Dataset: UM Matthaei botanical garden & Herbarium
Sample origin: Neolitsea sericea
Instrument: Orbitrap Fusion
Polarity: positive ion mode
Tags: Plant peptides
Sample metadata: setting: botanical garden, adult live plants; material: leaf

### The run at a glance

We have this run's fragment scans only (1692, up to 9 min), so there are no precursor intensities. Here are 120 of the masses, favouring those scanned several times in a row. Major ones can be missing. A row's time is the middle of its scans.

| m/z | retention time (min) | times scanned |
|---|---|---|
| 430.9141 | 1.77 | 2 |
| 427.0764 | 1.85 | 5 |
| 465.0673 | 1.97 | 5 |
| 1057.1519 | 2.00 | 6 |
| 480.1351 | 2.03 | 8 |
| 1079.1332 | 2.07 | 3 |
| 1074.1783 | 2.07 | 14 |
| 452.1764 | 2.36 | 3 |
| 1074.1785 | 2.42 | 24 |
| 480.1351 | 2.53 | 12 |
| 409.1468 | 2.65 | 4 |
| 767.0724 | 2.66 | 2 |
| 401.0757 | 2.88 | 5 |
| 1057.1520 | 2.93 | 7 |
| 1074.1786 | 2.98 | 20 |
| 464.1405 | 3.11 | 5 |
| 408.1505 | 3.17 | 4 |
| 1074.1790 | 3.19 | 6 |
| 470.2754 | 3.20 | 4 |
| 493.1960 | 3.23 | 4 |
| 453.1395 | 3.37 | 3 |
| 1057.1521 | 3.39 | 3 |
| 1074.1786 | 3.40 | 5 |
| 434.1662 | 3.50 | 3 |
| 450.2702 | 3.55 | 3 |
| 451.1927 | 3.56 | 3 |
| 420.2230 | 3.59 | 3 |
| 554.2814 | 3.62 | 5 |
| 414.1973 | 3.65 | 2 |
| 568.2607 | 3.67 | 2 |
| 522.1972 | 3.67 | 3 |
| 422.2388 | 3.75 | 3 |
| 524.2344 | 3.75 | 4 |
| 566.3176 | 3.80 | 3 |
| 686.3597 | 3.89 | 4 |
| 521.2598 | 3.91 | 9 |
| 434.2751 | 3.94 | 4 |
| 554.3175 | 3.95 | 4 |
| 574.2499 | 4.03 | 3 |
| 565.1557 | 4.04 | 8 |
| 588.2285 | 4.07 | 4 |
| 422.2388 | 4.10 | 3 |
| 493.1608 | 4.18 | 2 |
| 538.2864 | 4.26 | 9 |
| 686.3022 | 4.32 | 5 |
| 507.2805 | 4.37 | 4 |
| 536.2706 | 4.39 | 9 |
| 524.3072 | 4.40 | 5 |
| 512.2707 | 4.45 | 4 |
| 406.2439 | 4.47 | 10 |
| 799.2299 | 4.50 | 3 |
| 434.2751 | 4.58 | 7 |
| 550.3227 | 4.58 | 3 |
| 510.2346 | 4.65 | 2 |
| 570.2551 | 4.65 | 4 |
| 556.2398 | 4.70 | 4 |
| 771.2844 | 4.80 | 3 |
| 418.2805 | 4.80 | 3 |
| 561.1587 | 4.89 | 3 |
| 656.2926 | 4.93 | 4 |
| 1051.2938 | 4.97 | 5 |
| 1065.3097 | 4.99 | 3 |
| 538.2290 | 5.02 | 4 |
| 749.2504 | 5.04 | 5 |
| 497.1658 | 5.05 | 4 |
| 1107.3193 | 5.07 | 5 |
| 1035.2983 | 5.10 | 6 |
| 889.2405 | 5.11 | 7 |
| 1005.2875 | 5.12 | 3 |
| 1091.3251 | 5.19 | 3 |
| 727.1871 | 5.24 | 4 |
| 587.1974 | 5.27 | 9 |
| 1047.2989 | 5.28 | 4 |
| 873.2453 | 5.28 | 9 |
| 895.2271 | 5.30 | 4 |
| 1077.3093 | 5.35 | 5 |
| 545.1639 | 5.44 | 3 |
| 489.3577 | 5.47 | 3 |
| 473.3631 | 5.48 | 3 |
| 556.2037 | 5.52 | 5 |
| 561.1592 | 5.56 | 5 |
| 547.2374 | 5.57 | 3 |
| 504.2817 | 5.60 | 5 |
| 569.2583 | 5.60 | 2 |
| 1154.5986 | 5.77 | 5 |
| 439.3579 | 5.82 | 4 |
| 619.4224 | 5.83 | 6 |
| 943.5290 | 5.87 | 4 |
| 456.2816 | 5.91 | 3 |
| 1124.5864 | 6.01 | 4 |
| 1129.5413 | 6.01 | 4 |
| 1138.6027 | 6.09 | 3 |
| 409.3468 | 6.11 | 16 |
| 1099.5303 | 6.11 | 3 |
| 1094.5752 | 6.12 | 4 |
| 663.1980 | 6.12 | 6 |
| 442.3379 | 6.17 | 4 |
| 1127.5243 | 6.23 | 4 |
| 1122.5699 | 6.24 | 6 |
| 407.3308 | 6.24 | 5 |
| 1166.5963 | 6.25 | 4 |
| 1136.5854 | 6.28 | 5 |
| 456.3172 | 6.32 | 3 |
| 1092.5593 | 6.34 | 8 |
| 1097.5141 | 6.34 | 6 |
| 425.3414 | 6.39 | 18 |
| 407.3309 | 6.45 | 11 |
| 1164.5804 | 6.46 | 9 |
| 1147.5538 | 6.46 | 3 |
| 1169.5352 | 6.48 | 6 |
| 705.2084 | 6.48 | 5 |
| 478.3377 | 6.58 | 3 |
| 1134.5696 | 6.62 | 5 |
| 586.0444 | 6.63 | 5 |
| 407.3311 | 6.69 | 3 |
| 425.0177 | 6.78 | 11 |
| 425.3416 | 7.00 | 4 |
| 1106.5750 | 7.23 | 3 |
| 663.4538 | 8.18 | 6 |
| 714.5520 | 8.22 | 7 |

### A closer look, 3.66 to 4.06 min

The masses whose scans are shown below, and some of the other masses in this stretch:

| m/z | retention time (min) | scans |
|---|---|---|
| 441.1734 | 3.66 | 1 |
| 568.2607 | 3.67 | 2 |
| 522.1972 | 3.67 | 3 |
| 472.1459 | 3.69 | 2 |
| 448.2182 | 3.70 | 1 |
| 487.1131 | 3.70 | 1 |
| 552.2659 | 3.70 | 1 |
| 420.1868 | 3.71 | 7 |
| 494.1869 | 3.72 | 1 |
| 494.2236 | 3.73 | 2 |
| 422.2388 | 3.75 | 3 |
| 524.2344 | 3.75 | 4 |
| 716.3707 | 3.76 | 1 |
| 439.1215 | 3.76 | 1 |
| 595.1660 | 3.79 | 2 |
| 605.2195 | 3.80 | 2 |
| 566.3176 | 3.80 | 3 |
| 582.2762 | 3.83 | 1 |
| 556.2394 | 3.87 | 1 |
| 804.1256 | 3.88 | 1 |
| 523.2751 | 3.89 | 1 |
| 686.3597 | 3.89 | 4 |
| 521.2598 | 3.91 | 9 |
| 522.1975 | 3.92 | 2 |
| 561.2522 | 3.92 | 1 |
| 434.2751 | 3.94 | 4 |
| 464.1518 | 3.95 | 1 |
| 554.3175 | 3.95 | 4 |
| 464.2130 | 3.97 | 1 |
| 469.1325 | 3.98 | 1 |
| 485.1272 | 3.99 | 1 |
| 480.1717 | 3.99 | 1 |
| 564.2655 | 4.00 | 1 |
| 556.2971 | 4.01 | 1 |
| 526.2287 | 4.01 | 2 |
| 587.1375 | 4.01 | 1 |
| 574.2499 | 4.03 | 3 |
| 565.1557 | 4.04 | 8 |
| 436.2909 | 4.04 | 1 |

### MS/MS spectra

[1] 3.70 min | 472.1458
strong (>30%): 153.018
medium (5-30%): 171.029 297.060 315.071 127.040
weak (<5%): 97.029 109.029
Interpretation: C20H26NO12+; most likely C20H22O12 as [M+NH4]+. No structure assigned. Confidence 0.99. Class: Organooxygen compounds.
Possible structures for C20H22O12 [M+NH4]+ (probability):
- COc1cc(OC2OC(COC(=O)c3cc(O)c(O)c(O)c3)C(O)C(O)C2O)ccc1O (0.19)
- something else (0.81)
Fragment ions:
- 97.029 C5H5O2+
- 109.029 C6H5O2+
- 127.040 C6H7O3+
- 153.018 C7H5O4+
- 171.029 C7H7O5+
- 297.060 C13H13O8+
- 315.071 C13H15O9+

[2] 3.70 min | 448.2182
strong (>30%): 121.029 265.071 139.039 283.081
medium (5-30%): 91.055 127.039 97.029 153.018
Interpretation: Ion formula probably C20H34NO10+. This ion alone may not settle the call. Confidence 0.61.
Fragment ions:
- 91.055 C7H7+
- 97.029 C5H5O2+
- 121.029 C7H5O2+
- 127.039 C6H7O3+
- 139.039 C7H7O3+
- 153.018 C7H5O4+

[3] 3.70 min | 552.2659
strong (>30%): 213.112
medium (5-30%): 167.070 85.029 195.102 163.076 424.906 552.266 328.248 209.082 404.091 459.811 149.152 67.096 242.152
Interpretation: Ion formula probably C24H42NO13+. Confidence 0.79.
Fragment ions:
- 85.029 C4H5O2+
- 163.076 C10H11O2+
- 167.070 C9H11O3+
- 195.102 C11H15O3+
- 209.082 C11H13O4+
- 213.112 C11H17O4+
- 328.248 C18H34NO4+
- 552.266 C24H42NO13+ precursor

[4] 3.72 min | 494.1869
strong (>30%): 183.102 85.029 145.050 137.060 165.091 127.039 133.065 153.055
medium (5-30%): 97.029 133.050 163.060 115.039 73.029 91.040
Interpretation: C20H32NO13+; most likely C20H28O13 as [M+NH4]+. No structure assigned. Confidence 0.97.
Possible structures for C20H28O13 [M+NH4]+ (probability):
- COC(=O)c1ccc(OC2OC(CO)C(O)C(O)C2OC2OC(CO)C(O)C(O)C2O)cc1 (0.11)
- COC(=O)c1ccc(OC2OC(CO)C(OC3OC(CO)C(O)C(O)C3O)C(O)C2O)cc1 (0.08)
- COC(=O)c1ccccc1OC1OC(CO)C(O)C(O)C1OC1OC(CO)C(O)C(O)C1O (0.03)
- COC(=O)c1ccccc1OC1OC(COC2OC(CO)C(O)C(O)C2O)C(O)C(O)C1O (in silico) (0.03)
- something else (0.75)
Fragment ions:
- 73.029 C3H5O2+
- 85.029 C4H5O2+
- 91.040 C3H7O3+
- 97.029 C5H5O2+
- 115.039 C5H7O3+
- 127.039 C6H7O3+
- 133.050 C5H9O4+
- 133.065 C9H9O+
- 137.060 C8H9O2+
- 145.050 C6H9O4+
- 153.055 C8H9O3+
- 163.060 C6H11O5+
- 165.091 C10H13O2+
- 183.102 C10H15O3+

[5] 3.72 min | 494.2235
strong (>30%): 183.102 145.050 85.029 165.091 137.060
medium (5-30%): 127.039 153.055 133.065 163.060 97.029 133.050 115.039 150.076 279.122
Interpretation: C21H36NO12+; most likely C21H32O12 as [M+NH4]+. No structure assigned. Confidence 0.96.
Possible structures for C21H32O12 [M+NH4]+ (probability):
- COc1cc(CCCO)ccc1OC1OC(COC2OCC(O)C(O)C2O)C(O)C(O)C1O (in silico) (0.17)
- something else (0.83)
Fragment ions:
- 85.029 C4H5O2+
- 97.029 C5H5O2+
- 115.039 C5H7O3+
- 127.039 C6H7O3+
- 133.050 C5H9O4+
- 133.065 C9H9O+
- 137.060 C8H9O2+
- 145.050 C6H9O4+
- 150.076 C5H12NO4+
- 153.055 C8H9O3+
- 163.060 C6H11O5+
- 165.091 C10H13O2+
- 183.102 C10H15O3+

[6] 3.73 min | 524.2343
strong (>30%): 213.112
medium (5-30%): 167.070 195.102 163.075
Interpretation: C22H38NO13+; most likely C22H34O13 as [M+NH4]+. No structure assigned. Confidence 1.00.
Possible structures for C22H34O13 [M+NH4]+ (probability):
- COc1cc(CCCO)cc(OC)c1OC1OC(COC2OCC(O)C(O)C2O)C(O)C(O)C1O (in silico) (0.14)
- something else (0.86)
Fragment ions:
- 163.075 C10H11O2+
- 167.070 C9H11O3+
- 195.102 C11H15O3+
- 213.112 C11H17O4+

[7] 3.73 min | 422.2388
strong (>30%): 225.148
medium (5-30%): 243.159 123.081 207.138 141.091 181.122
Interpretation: C19H36NO9+; most likely C19H32O9 as [M+NH4]+. No structure assigned. Confidence 0.97.
Fragment ions:
- 123.081 C8H11O+
- 141.091 C8H13O2+
- 181.122 C11H17O2+
- 207.138 C13H19O2+
- 225.148 C13H21O3+
- 243.159 C13H23O4+

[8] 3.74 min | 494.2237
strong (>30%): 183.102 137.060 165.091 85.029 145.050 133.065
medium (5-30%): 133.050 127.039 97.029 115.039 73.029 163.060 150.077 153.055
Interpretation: C21H36NO12+; most likely C21H32O12 as [M+NH4]+. No structure assigned. Confidence 0.97.
Possible structures for C21H32O12 [M+NH4]+ (probability):
- COc1cc(CCCO)ccc1OC1OC(COC2OCC(O)C(O)C2O)C(O)C(O)C1O (in silico) (0.17)
- something else (0.83)
Fragment ions:
- 73.029 C3H5O2+
- 85.029 C4H5O2+
- 97.029 C5H5O2+
- 115.039 C5H7O3+
- 127.039 C6H7O3+
- 133.050 C5H9O4+
- 133.065 C9H9O+
- 137.060 C8H9O2+
- 145.050 C6H9O4+
- 150.077 C5H12NO4+
- 153.055 C8H9O3+
- 163.060 C6H11O5+
- 165.091 C10H13O2+
- 183.102 C10H15O3+

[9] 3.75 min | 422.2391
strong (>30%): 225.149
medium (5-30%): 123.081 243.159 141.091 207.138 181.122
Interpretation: C19H36NO9+; most likely C19H32O9 as [M+NH4]+. No structure assigned. Confidence 0.97.
Fragment ions:
- 123.081 C8H11O+
- 141.091 C8H13O2+
- 181.122 C11H17O2+
- 207.138 C13H19O2+
- 225.149 C13H21O3+
- 243.159 C13H23O4+

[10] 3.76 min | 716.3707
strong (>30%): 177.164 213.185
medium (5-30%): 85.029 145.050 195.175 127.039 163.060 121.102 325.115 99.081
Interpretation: C31H58NO17+; most likely C31H54O17 as [M+NH4]+. No structure assigned. Confidence 0.99.
Fragment ions:
- 85.029 C4H5O2+
- 99.081 C6H11O+
- 121.102 C9H13+
- 127.039 C6H7O3+
- 145.050 C6H9O4+
- 163.060 C6H11O5+
- 177.164 C13H21+
- 195.175 C13H23O+
- 213.185 C13H25O2+

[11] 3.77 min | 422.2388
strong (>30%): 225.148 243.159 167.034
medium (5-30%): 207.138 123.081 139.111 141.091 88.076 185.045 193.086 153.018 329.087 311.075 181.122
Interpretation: C19H36NO9+; most likely C19H32O9 as [M+NH4]+. No structure assigned. Confidence 0.94.
Fragment ions:
- 123.081 C8H11O+
- 139.111 C9H15O+
- 141.091 C8H13O2+
- 153.018 C7H5O4+
- 167.034 C8H7O4+
- 181.122 C11H17O2+
- 185.045 C8H9O5+
- 193.086 C11H13O3+
- 207.138 C13H19O2+
- 225.148 C13H21O3+
- 243.159 C13H23O4+

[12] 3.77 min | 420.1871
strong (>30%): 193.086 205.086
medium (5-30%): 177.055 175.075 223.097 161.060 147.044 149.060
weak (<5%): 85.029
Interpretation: C18H30NO10+; most likely C18H26O10 as [M+NH4]+. No structure assigned. Confidence 1.00.
Fragment ions:
- 85.029 C4H5O2+
- 147.044 C9H7O2+
- 149.060 C9H9O2+
- 161.060 C10H9O2+
- 175.075 C11H11O2+
- 177.055 C10H9O3+
- 193.086 C11H13O3+
- 205.086 C12H13O3+
- 223.097 C12H15O4+

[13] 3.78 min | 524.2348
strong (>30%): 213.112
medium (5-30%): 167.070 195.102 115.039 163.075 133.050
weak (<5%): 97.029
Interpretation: C22H38NO13+; most likely C22H34O13 as [M+NH4]+. No structure assigned. Confidence 0.98.
Possible structures for C22H34O13 [M+NH4]+ (probability):
- COc1cc(CCCO)cc(OC)c1OC1OC(COC2OCC(O)C(O)C2O)C(O)C(O)C1O (in silico) (0.14)
- something else (0.86)
Fragment ions:
- 97.029 C5H5O2+
- 115.039 C5H7O3+
- 133.050 C5H9O4+
- 163.075 C10H11O2+
- 167.070 C9H11O3+
- 195.102 C11H15O3+
- 213.112 C11H17O4+

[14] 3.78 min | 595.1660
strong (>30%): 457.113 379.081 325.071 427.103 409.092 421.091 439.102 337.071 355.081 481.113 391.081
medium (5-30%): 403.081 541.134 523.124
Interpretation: Vicenin 2, C27H30O15, [M+H]+, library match (level 2). SMILES O=c1cc(-c2ccc(O)cc2)oc2c(C3OC(CO)C(O)C(O)C3O)c(O)c(C3OC(CO)C(O)C(O)C3O)c(O)c12.
Fragment ions:
- 325.071 C18H13O6+
- 337.071 C19H13O6+
- 355.081 C19H15O7+
- 427.103 C22H19O9+
- 457.113 C23H21O10+
- 481.113 C25H21O10+
- 523.124 C27H23O11+
- 541.134 C27H25O12+ loss of 3 H2O

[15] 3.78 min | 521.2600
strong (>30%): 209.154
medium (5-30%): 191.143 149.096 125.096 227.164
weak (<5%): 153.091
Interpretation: Ion formula C24H41O12+; adduct and structure open. Confidence 1.00.
Fragment ions:
- 125.096 C8H13O+
- 149.096 C10H13O+
- 153.091 C9H13O2+
- 191.143 C13H19O+
- 209.154 C13H21O2+
- 227.164 C13H23O3+

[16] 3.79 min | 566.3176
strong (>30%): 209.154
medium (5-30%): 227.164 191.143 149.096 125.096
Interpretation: C26H48NO12+; most likely C26H44O12 as [M+NH4]+. No structure assigned. Confidence 0.98.
Fragment ions:
- 125.096 C8H13O+
- 149.096 C10H13O+
- 191.143 C13H19O+
- 209.154 C13H21O2+
- 227.164 C13H23O3+

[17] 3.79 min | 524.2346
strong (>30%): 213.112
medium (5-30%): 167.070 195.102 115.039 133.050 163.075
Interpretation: C22H38NO13+; most likely C22H34O13 as [M+NH4]+. No structure assigned. Confidence 0.99. Class: Organooxygen compounds.
Possible structures for C22H34O13 [M+NH4]+ (probability):
- COc1cc(CCCO)cc(OC)c1OC1OC(COC2OCC(O)C(O)C2O)C(O)C(O)C1O (in silico) (0.14)
- something else (0.86)
Fragment ions:
- 115.039 C5H7O3+
- 133.050 C5H9O4+
- 163.075 C10H11O2+
- 167.070 C9H11O3+
- 195.102 C11H15O3+
- 213.112 C11H17O4+

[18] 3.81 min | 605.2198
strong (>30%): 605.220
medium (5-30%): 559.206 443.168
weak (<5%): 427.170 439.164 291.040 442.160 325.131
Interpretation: Ion formula probably C28H38NaO13+. This scan alone may not settle the call.

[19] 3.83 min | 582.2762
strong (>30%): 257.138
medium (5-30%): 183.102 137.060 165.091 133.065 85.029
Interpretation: C25H44NO14+; most likely C25H40O14 as [M+NH4]+. No structure assigned. Confidence 0.99.
Fragment ions:
- 85.029 C4H5O2+
- 133.065 C9H9O+
- 137.060 C8H9O2+
- 165.091 C10H13O2+
- 183.102 C10H15O3+
- 257.138 C13H21O5+

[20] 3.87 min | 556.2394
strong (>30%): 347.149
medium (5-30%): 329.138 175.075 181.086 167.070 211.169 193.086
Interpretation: C26H38NO12+; most likely C26H34O12 as [M+NH4]+. No structure assigned. Confidence 0.94.
Fragment ions:
- 167.070 C9H11O3+
- 175.075 C11H11O2+
- 181.086 C10H13O3+
- 193.086 C11H13O3+
- 211.169 C13H23O2+
- 329.138 C19H21O5+
- 347.149 C19H23O6+

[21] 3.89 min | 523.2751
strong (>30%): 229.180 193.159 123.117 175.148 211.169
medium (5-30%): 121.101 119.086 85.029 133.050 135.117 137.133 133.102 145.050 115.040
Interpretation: C24H43O12+; most likely C24H42O12 as [M+H]+. No structure assigned. Confidence 0.92.
Fragment ions:
- 85.029 C4H5O2+
- 115.040 C5H7O3+
- 119.086 C9H11+
- 121.101 C9H13+
- 123.117 C9H15+
- 133.050 C5H9O4+
- 133.102 C10H13+
- 135.117 C10H15+
- 137.133 C10H17+
- 145.050 C6H9O4+
- 175.148 C13H19+
- 193.159 C13H21O+
- 211.169 C13H23O2+
- 229.180 C13H25O3+

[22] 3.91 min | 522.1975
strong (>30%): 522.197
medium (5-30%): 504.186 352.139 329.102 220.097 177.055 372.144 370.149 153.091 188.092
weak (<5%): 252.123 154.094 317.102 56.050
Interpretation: Ion formula C25H32NO11+; adduct and structure open. Confidence 0.97.
Fragment ions:
- 56.050 C3H6N+
- 153.091 C9H13O2+
- 177.055 C10H9O3+
- 188.092 C8H14NO4+
- 220.097 C12H14NO3+
- 252.123 C13H18NO4+
- 317.102 C17H17O6+
- 329.102 C18H17O6+
- 352.139 C17H22NO7+
- 370.149 C17H24NO8+
- 372.144 C20H22NO6+
- 504.186 C25H30NO10+ loss of H2O
- 522.197 C25H32NO11+ precursor

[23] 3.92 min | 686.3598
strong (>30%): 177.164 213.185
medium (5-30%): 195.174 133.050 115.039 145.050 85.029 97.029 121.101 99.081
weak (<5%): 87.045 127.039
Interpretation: C30H56NO16+; most likely C30H52O16 as [M+NH4]+. No structure assigned. Confidence 0.99.
Fragment ions:
- 85.029 C4H5O2+
- 87.045 C4H7O2+
- 97.029 C5H5O2+
- 99.081 C6H11O+
- 115.039 C5H7O3+
- 121.101 C9H13+
- 127.039 C6H7O3+
- 133.050 C5H9O4+
- 145.050 C6H9O4+
- 177.164 C13H21+
- 195.174 C13H23O+
- 213.185 C13H25O2+

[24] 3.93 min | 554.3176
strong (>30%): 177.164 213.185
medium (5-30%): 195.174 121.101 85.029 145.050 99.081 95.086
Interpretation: C25H48NO12+; most likely C25H44O12 as [M+NH4]+. No structure assigned. Confidence 0.99.
Fragment ions:
- 85.029 C4H5O2+
- 95.086 C7H11+
- 99.081 C6H11O+
- 121.101 C9H13+
- 145.050 C6H9O4+
- 177.164 C13H21+
- 195.174 C13H23O+
- 213.185 C13H25O2+

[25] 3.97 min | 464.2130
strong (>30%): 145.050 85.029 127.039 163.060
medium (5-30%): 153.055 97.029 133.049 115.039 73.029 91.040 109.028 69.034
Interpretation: C20H34NO11+; most likely C20H30O11 as [M+NH4]+. No structure assigned. Confidence 0.98.
Possible structures for C20H30O11 [M+NH4]+ (probability):
- OCC1OC(OCC2OC(OCCc3ccccc3)C(O)C(O)C2O)C(O)C(O)C1O (0.13)
- Phenethyl sophoroside, OCC1OC(OC2C(OCCc3ccccc3)OC(CO)C(O)C2O)C(O)C(O)C1O (0.07)
- something else (0.80)
Fragment ions:
- 69.034 C4H5O+
- 73.029 C3H5O2+
- 85.029 C4H5O2+
- 91.040 C3H7O3+
- 97.029 C5H5O2+
- 109.028 C6H5O2+
- 115.039 C5H7O3+
- 127.039 C6H7O3+
- 133.049 C5H9O4+
- 145.050 C6H9O4+
- 153.055 C8H9O3+
- 163.060 C6H11O5+

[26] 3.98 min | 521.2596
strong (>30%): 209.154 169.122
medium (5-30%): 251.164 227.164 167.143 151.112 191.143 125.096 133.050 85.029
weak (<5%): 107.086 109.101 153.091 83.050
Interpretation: C24H41O12+; most likely C24H40O12 as [M+H]+. No structure assigned. Confidence 0.95.
Fragment ions:
- 83.050 C5H7O+
- 85.029 C4H5O2+
- 107.086 C8H11+
- 109.101 C8H13+
- 125.096 C8H13O+
- 133.050 C5H9O4+
- 151.112 C10H15O+
- 153.091 C9H13O2+
- 167.143 C11H19O+
- 169.122 C10H17O2+
- 191.143 C13H19O+
- 209.154 C13H21O2+
- 227.164 C13H23O3+
- 251.164 C15H23O3+

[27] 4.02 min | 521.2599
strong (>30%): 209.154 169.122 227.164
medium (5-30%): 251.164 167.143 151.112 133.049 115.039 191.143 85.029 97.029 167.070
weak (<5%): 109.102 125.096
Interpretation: Ion formula C24H41O12+; adduct and structure open. Confidence 1.00.
Fragment ions:
- 85.029 C4H5O2+
- 97.029 C5H5O2+
- 109.102 C8H13+
- 115.039 C5H7O3+
- 125.096 C8H13O+
- 133.049 C5H9O4+
- 151.112 C10H15O+
- 167.070 C9H11O3+
- 167.143 C11H19O+
- 169.122 C10H17O2+
- 191.143 C13H19O+
- 209.154 C13H21O2+
- 227.164 C13H23O3+
- 251.164 C15H23O3+

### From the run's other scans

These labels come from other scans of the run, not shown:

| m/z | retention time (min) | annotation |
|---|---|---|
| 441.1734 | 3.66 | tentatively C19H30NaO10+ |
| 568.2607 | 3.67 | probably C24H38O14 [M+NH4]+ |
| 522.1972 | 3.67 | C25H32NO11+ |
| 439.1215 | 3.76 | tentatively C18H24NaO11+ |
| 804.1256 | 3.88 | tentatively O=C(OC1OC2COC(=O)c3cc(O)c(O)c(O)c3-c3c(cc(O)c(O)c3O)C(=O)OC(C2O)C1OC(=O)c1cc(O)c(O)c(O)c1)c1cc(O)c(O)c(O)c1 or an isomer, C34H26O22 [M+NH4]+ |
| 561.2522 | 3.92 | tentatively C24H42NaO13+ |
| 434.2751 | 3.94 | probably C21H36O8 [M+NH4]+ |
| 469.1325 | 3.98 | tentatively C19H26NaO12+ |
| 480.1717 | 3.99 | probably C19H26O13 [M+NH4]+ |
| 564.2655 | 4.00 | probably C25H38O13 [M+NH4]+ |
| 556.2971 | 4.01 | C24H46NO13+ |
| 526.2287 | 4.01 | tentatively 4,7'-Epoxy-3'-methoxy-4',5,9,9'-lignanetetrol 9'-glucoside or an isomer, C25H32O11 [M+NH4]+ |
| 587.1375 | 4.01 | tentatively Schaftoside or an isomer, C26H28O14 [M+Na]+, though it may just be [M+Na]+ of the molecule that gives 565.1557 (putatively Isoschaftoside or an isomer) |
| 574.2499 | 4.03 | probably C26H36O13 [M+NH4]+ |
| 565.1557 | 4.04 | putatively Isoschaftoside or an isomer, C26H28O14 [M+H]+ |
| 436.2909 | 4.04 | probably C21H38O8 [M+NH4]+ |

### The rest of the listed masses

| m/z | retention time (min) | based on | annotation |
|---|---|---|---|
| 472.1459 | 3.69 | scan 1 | probably C20H22O12 [M+NH4]+ |
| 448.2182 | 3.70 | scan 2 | tentatively C20H34NO10+ |
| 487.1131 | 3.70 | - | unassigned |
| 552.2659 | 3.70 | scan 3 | tentatively C24H42NO13+ |
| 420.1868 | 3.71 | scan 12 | probably C18H26O10 [M+NH4]+ |
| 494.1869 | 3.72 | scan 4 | probably C20H28O13 [M+NH4]+ |
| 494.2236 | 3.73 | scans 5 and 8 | probably C21H32O12 [M+NH4]+ |
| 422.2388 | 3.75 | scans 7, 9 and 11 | probably C19H32O9 [M+NH4]+ |
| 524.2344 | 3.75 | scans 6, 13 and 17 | probably C22H34O13 [M+NH4]+ |
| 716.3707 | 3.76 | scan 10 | probably C31H54O17 [M+NH4]+ |
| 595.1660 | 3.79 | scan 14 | putatively Vicenin 2, C27H30O15 [M+H]+ |
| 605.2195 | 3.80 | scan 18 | tentatively C28H38NaO13+ |
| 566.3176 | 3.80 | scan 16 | probably C26H44O12 [M+NH4]+ |
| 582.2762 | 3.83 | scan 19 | probably C25H40O14 [M+NH4]+ |
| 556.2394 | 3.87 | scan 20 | probably C26H34O12 [M+NH4]+ |
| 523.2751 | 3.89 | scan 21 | probably C24H42O12 [M+H]+ |
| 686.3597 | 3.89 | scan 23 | probably C30H52O16 [M+NH4]+ |
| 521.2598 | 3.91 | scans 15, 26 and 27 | probably C24H40O12 [M+H]+ |
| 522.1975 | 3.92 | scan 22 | C25H32NO11+ |
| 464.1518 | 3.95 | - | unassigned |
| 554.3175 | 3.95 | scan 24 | probably C25H44O12 [M+NH4]+ |
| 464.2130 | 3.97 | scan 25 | probably C20H30O11 [M+NH4]+ |
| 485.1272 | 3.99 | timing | probably [M+Na]+ of the molecule that gives 480.1717 (C19H26O13) |

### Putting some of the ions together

- At 3.99 min, 2 masses probably come from one molecule, C19H26O13: 480.1717 [M+NH4]+ and 485.1272 [M+Na]+.